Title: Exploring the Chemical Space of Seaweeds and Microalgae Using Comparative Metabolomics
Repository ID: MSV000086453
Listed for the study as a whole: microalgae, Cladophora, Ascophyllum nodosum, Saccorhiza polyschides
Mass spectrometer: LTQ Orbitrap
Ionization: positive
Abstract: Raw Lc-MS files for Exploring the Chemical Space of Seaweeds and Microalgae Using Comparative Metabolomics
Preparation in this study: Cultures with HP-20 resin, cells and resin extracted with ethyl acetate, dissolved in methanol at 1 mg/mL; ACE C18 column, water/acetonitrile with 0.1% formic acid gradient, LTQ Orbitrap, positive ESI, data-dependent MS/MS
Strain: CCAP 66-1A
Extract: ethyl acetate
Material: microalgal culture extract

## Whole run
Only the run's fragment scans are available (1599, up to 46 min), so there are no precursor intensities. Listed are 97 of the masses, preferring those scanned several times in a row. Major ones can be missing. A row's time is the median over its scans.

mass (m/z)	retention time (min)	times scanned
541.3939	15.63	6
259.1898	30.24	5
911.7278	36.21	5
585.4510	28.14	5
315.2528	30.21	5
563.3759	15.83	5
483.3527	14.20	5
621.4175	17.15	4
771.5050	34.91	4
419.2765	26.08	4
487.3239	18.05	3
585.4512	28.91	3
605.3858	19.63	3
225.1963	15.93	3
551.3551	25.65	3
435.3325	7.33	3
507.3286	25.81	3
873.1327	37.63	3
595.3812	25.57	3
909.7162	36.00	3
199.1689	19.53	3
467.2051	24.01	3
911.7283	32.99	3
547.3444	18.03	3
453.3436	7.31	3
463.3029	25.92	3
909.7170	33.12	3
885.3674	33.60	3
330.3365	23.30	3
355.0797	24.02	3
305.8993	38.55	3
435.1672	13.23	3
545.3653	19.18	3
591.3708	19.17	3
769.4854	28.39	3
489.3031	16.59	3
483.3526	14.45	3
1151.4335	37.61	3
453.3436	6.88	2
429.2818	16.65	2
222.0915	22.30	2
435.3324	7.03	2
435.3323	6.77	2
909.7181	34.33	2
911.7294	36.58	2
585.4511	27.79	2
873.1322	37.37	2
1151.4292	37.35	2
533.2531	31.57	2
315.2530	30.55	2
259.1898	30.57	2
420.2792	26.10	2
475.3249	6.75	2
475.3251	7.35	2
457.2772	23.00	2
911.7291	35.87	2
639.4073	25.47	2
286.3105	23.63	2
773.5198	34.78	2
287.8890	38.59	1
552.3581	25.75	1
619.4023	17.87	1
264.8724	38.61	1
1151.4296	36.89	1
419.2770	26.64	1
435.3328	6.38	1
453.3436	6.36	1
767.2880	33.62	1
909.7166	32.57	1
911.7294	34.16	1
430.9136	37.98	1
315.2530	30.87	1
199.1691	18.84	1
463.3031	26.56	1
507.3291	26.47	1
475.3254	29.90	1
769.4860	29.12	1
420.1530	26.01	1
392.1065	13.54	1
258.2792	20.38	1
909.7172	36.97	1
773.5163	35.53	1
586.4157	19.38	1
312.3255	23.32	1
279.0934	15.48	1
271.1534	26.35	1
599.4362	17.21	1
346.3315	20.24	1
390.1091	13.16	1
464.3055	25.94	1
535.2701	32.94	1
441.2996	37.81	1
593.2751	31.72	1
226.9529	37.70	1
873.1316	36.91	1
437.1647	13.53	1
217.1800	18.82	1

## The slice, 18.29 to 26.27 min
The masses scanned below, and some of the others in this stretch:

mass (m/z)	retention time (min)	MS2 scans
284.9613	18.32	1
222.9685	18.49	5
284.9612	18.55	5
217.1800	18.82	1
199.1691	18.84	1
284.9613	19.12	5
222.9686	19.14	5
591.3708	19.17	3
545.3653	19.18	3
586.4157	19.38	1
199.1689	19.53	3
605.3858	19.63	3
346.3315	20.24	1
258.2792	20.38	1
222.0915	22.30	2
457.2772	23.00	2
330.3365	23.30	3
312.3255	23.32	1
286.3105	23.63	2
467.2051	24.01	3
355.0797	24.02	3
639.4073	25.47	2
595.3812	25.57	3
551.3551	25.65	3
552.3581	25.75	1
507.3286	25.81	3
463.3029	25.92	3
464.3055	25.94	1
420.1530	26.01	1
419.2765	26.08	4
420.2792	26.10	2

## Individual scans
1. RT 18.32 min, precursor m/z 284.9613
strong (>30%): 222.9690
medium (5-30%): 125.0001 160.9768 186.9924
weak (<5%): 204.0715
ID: Level 2: Tris(2-chloroethyl) phosphate | C6H12Cl3O4P | [M+H]+ | O=P(OCCCl)(OCCCl)OCCCl

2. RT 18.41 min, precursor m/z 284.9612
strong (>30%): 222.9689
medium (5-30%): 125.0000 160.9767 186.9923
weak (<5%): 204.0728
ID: [M+H]+ of Tris(2-chloroethyl) phosphate (C6H12Cl3O4P); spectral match. O(CCCl)P(=O)(OCCCl)OCCCl

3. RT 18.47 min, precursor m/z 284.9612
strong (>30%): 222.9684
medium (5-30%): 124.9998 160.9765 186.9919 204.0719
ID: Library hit: Tris(2-chloroethyl) phosphate; C6H12Cl3O4P; [M+H]+; C(CCl)OP(=O)(OCCCl)OCCCl.

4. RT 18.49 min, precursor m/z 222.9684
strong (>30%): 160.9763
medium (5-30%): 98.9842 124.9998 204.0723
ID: Composition C4H10Cl2O4P+; not identified further. Possibly formed in the source.

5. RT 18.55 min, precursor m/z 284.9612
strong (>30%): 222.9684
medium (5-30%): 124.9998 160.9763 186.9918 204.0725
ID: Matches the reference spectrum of Tris(2-chloroethyl) phosphate. Formula C6H12Cl3O4P, ion [M+H]+, structure O=P(OCCCl)(OCCCl)OCCCl.

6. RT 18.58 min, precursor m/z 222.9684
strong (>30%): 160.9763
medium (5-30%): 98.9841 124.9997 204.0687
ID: Composition C4H10Cl2O4P+; not identified further. Possibly formed in the source.

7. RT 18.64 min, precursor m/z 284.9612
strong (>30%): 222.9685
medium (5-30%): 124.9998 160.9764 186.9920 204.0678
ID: Neutral formula C6H12Cl3O4P ([M+H]+); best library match Tris(2-chloroethyl) phosphate, SMILES O=P(OCCCl)(OCCCl)OCCCl.

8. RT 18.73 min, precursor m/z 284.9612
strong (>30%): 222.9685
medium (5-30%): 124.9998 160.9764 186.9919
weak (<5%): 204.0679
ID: Putatively Tris(2-chloroethyl) phosphate (C6H12Cl3O4P, [M+H]+): O=P(OCCCl)(OCCCl)OCCCl

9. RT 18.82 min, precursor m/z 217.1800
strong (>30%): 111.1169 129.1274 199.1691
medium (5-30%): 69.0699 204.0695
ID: C12H25O3+; most likely C12H24O3 as [M+H]+. No structure assigned.
Peak assignments:
- 69.0699 = C5H9+
- 111.1169 = C8H15+
- 129.1274 = C8H17O+ loss of C4H8O2
- 199.1691 = C12H23O2+ loss of H2O
Candidates for C12H24O3 [M+H]+, with the chance of each:
- 10% CC(C)C(=O)OCC(C)(C)C(O)C(C)C
- 3% 3-hydroxy-2,4,4-trimethylpentyl 2-methylpropanoate, CC(C)C(=O)OCC(C)C(O)C(C)(C)C
- 87% something else

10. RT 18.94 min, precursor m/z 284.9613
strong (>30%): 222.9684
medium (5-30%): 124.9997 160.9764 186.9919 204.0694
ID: [M+H]+, C6H12Cl3O4P, C(CCl)OP(=O)(OCCCl)OCCCl, Tris(2-chloroethyl) phosphate [level 2]

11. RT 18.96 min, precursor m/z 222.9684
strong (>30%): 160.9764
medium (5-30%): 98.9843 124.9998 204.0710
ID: Composition C4H10Cl2O4P+; not identified further. Possibly formed in the source.

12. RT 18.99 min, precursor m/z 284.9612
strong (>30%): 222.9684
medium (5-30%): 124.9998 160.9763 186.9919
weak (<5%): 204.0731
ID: [M+H]+ of Tris(2-chloroethyl) phosphate (C6H12Cl3O4P); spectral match. O=P(OCCCl)(OCCCl)OCCCl

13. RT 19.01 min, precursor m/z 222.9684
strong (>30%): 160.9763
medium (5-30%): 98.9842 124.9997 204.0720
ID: Composition C4H10Cl2O4P+; not identified further. Possibly formed in the source.

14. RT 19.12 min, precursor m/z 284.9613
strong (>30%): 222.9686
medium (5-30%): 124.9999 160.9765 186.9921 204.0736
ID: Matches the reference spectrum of Tris(2-chloroethyl) phosphate. Formula C6H12Cl3O4P, ion [M+H]+, structure O=P(OCCCl)(OCCCl)OCCCl.

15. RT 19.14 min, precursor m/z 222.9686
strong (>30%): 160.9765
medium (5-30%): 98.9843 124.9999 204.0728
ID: Composition C4H10Cl2O4P+; not identified further. Possibly formed in the source.

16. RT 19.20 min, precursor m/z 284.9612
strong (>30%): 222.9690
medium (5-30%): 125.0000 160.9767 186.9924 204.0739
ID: Level 2: Tris(2-chloroethyl) phosphate | C6H12Cl3O4P | [M+H]+ | O=P(OCCCl)(OCCCl)OCCCl

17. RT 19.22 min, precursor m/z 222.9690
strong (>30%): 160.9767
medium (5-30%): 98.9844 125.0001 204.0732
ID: Composition C4H10Cl2O4P+; not identified further. Possibly formed in the source.

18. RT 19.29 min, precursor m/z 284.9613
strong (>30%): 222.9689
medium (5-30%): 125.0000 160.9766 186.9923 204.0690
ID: [M+H]+, C6H12Cl3O4P, O=P(OCCCl)(OCCCl)OCCCl, Tris(2-chloroethyl) phosphate [level 2]

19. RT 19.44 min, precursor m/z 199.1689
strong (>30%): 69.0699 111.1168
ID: Composition C12H23O2+; not identified further.
Peak assignments:
- 69.0699 = C5H9+
- 111.1168 = C8H15+ loss of C4H8O2
Candidates for C12H24O3 [M+H-H2O]+, with the chance of each:
- 10% CC(C)C(=O)OCC(C)(C)C(O)C(C)C
- 90% something else

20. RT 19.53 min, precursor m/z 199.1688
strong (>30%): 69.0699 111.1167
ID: Composition C12H23O2+; not identified further.
Peak assignments:
- 69.0699 = C5H9+
- 111.1167 = C8H15+ loss of C4H8O2

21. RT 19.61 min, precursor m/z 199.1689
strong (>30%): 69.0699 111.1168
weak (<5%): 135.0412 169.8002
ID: Composition C12H23O2+; not identified further.
Peak assignments:
- 69.0699 = C5H9+
- 111.1168 = C8H15+ loss of C4H8O2
Candidates for C12H24O3 [M+H-H2O]+, with the chance of each:
- 10% CC(C)C(=O)OCC(C)(C)C(O)C(C)C
- 90% something else

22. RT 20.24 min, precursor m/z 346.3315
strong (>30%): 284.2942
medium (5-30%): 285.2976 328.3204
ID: Tentatively 2-[2-(2-hydroxyethoxy)ethyl-tetradecylamino]ethanol, CCCCCCCCCCCCCCN(CCO)CCOCCO or a related isomer (C20H43NO3, [M+H]+).
Peak assignments:
- 284.2942 = C18H38NO+ loss of C2H6O2
- 328.3204 = C20H42NO2+ loss of H2O

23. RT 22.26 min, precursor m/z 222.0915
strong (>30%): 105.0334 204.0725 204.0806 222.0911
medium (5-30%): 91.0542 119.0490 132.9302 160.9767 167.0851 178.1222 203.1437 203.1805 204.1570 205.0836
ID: C15H12NO+; most likely C15H11NO as [M+H]+. No structure assigned.
Peak assignments:
- 91.0542 = C7H7+
- 105.0334 = C7H5O+
- 119.0490 = C8H7O+
- 167.0851 = C13H11+ loss of C2HNO
- 222.0911 = C15H12NO+ (precursor)
Candidates for C15H11NO [M+H]+, with the chance of each:
- 19% 2,5-Diphenyloxazole, c1ccc(-c2cnc(-c3ccccc3)o2)cc1
- 81% something else

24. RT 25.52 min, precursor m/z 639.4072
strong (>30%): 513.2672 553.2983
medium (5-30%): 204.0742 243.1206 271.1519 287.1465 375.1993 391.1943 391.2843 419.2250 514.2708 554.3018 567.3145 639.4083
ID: Ion formula probably C33H60NaO10+.
Peak assignments:
- 243.1206 = C10H20NaO5+
- 271.1519 = C12H24NaO5+
- 287.1465 = C12H24NaO6+
- 375.1993 = C16H32NaO8+
- 391.1943 = C16H32NaO9+
- 391.2843 = C24H39O4+
- 419.2250 = C18H36NaO9+
- 513.2672 = C24H42NaO10+
- 553.2983 = C27H46NaO10+ loss of C6H14
- 567.3145 = C28H48NaO10+ loss of C5H12
- 639.4083 = C33H60NaO10+ (precursor)

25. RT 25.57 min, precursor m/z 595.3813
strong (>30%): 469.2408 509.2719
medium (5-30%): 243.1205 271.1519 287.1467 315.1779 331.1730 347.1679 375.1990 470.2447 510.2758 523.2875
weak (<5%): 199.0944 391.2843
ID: Ion formula probably C31H56NaO9+.
Peak assignments:
- 199.0944 = C8H16NaO4+
- 243.1205 = C10H20NaO5+
- 271.1519 = C12H24NaO5+
- 287.1467 = C12H24NaO6+
- 315.1779 = C14H28NaO6+
- 331.1730 = C14H28NaO7+
- 347.1679 = C14H28NaO8+
- 375.1990 = C16H32NaO8+
- 391.2843 = C24H39O4+
- 469.2408 = C22H38NaO9+
- 509.2719 = C25H42NaO9+ loss of C6H14
- 523.2875 = C26H44NaO9+ loss of C5H12
Candidates for C31H56O9 [M+Na]+, with the chance of each:
- 5% CCCCCCC(C)(C)c1ccc(OCCOCCOCCOCCOCCOCCOCCOCCO)cc1
- 5% CCC(C)(C)CC(C)(C)c1ccc(OCCOCCOCCOCCOCCOCCOCCOCCO)cc1 (in silico)
- 90% something else

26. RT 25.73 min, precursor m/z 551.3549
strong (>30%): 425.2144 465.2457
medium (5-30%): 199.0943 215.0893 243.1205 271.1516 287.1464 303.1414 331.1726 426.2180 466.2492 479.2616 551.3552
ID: C29H52NaO8+; most likely C29H52O8 as [M+Na]+. No structure assigned.
Peak assignments:
- 199.0943 = C8H16NaO4+
- 215.0893 = C8H16NaO5+
- 243.1205 = C10H20NaO5+
- 271.1516 = C12H24NaO5+
- 287.1464 = C12H24NaO6+
- 303.1414 = C12H24NaO7+
- 331.1726 = C14H28NaO7+
- 425.2144 = C20H34NaO8+
- 465.2457 = C23H38NaO8+ loss of C6H14
- 479.2616 = C24H40NaO8+ loss of C5H12
- 551.3552 = C29H52NaO8+ (precursor)

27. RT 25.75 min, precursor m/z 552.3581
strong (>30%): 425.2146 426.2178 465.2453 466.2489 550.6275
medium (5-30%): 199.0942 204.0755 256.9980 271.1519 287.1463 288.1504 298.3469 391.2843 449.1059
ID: Ion formula probably C29H52NaO8+. The selected precursor is its M+1 isotope peak.

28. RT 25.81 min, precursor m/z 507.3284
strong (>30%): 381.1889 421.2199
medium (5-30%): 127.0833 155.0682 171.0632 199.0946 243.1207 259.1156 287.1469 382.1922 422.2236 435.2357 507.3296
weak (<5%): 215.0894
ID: C27H48NaO7+; most likely C27H48O7 as [M+Na]+. No structure assigned.
Peak assignments:
- 155.0682 = C6H12NaO3+
- 171.0632 = C6H12NaO4+
- 199.0946 = C8H16NaO4+
- 215.0894 = C8H16NaO5+
- 243.1207 = C10H20NaO5+
- 259.1156 = C10H20NaO6+
- 287.1469 = C12H24NaO6+
- 381.1889 = C18H30NaO7+
- 421.2199 = C21H34NaO7+ loss of C6H14
- 435.2357 = C22H36NaO7+ loss of C5H12
- 507.3296 = C27H48NaO7+ (precursor)
Candidates for C27H48O7 [M+Na]+, with the chance of each:
- 19% CCCCCCC(C)(C)c1ccc(OCCOCCOCCOCCOCCOCCO)cc1
- 4% CCC(C)(CC(C)(C)C)c1ccc(OCCOCCOCCOCCOCCOCCO)cc1 (in silico)
- 3% CCCCCC(C)(CC)c1ccc(OCCOCCOCCOCCOCCOCCO)cc1
- 3% CCC(C)(C)CC(C)(C)c1ccc(OCCOCCOCCOCCOCCOCCO)cc1 (in silico)
- 71% something else

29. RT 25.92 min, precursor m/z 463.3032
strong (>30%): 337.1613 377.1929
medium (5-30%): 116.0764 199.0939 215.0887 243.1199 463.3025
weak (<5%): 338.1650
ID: Tentatively CCCCCCC(C)(C)c1ccc(OCCOCCOCCOCCOCCO)cc1 or a related isomer (C25H44O6, [M+Na]+).
Peak assignments:
- 199.0939 = C8H16NaO4+
- 215.0887 = C8H16NaO5+
- 243.1199 = C10H20NaO5+
- 337.1613 = C16H26NaO6+
- 377.1929 = C19H30NaO6+ loss of C6H14
- 463.3025 = C25H44NaO6+ (precursor)
Candidates for C25H44O6 [M+Na]+, with the chance of each:
- 28% CCCCCCC(C)(C)c1ccc(OCCOCCOCCOCCOCCO)cc1
- 4% CCC(C)(CC(C)(C)C)c1ccc(OCCOCCOCCOCCOCCO)cc1 (in silico)
- 68% something else

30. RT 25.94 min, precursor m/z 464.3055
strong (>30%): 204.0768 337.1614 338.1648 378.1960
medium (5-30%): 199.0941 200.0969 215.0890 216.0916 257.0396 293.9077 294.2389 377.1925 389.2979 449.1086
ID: Ion formula probably C25H44NaO6+. The selected precursor is its M+1 isotope peak.

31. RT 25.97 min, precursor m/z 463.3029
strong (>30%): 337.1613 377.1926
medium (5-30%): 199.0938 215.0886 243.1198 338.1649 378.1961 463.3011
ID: Tentatively CCCCCCC(C)(C)c1ccc(OCCOCCOCCOCCOCCO)cc1 or a related isomer (C25H44O6, [M+Na]+). Class: Benzene and substituted derivatives.
Peak assignments:
- 199.0938 = C8H16NaO4+
- 215.0886 = C8H16NaO5+
- 243.1198 = C10H20NaO5+
- 337.1613 = C16H26NaO6+
- 377.1926 = C19H30NaO6+ loss of C6H14
- 463.3011 = C25H44NaO6+ (precursor)
Candidates for C25H44O6 [M+Na]+, with the chance of each:
- 28% CCCCCCC(C)(C)c1ccc(OCCOCCOCCOCCOCCO)cc1
- 4% CCC(C)(CC(C)(C)C)c1ccc(OCCOCCOCCOCCOCCO)cc1 (in silico)
- 68% something else

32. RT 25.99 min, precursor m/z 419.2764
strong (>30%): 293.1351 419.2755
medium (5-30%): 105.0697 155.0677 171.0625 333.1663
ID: Unknown.

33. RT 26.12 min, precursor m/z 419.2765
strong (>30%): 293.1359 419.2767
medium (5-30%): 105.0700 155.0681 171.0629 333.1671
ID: No annotation.

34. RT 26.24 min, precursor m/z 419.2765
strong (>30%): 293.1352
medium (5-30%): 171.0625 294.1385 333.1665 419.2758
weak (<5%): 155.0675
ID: Ranked ion formulas (unconfirmed): C23H40NaO5+, score 0.08.

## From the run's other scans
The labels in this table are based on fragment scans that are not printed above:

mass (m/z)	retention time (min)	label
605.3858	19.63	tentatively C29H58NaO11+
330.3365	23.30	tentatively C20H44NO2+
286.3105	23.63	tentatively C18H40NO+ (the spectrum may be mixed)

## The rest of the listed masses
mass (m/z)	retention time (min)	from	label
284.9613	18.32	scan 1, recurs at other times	putatively Tris(2-chloroethyl) phosphate, C6H12Cl3O4P [M+H]+, usually a lab contaminant (perhaps background, or a peak's tail)
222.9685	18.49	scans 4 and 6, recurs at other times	probably C4H10Cl2O4P+ (perhaps background, or a peak's tail)
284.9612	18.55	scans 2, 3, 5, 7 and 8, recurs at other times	putatively Tris(2-chloroethyl) phosphate, C6H12Cl3O4P [M+H]+, usually a lab contaminant (perhaps background, or a peak's tail)
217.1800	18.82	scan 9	probably C12H24O3 [M+H]+
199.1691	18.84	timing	probably [M+H-H2O]+ of the molecule that gives 217.1800 (C12H24O3)
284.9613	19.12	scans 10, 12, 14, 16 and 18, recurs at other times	putatively Tris(2-chloroethyl) phosphate, C6H12Cl3O4P [M+H]+, usually a lab contaminant (perhaps background, or a peak's tail)
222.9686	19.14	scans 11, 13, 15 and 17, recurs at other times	probably C4H10Cl2O4P+ (perhaps background, or a peak's tail)
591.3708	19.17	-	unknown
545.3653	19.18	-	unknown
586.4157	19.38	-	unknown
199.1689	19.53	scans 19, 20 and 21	C12H23O2+
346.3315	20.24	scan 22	tentatively 2-[2-(2-hydroxyethoxy)ethyl-tetradecylamino]ethanol or an isomer, C20H43NO3 [M+H]+, usually a lab contaminant
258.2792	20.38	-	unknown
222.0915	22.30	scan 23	probably C15H11NO [M+H]+
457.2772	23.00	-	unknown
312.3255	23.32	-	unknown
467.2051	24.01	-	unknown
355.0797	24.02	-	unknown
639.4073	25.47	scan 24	tentatively C33H60NaO10+, in a PEG-type series, so probably a contaminant
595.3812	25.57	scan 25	tentatively C31H56NaO9+, in a PEG-type series, so probably a contaminant
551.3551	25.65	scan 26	probably C29H52O8 [M+Na]+, in a PEG-type series, so probably a contaminant
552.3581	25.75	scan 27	perhaps an isotope peak of C29H52NaO8+
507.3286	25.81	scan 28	probably C27H48O7 [M+Na]+, in a PEG-type series, so probably a contaminant
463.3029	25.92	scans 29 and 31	tentatively CCCCCCC(C)(C)c1ccc(OCCOCCOCCOCCOCCO)cc1 or an isomer, C25H44O6 [M+Na]+, usually a lab contaminant
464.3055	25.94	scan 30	perhaps an isotope peak of C25H44NaO6+
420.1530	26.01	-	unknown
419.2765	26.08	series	likely an ethoxylated polymer, one of a series 44.026 Da apart in neutral mass
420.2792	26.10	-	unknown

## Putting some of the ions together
- At 18.82 min, 2 masses probably come from one molecule, C12H24O3: 217.1800 [M+H]+ and 199.1691 [M+H-H2O]+.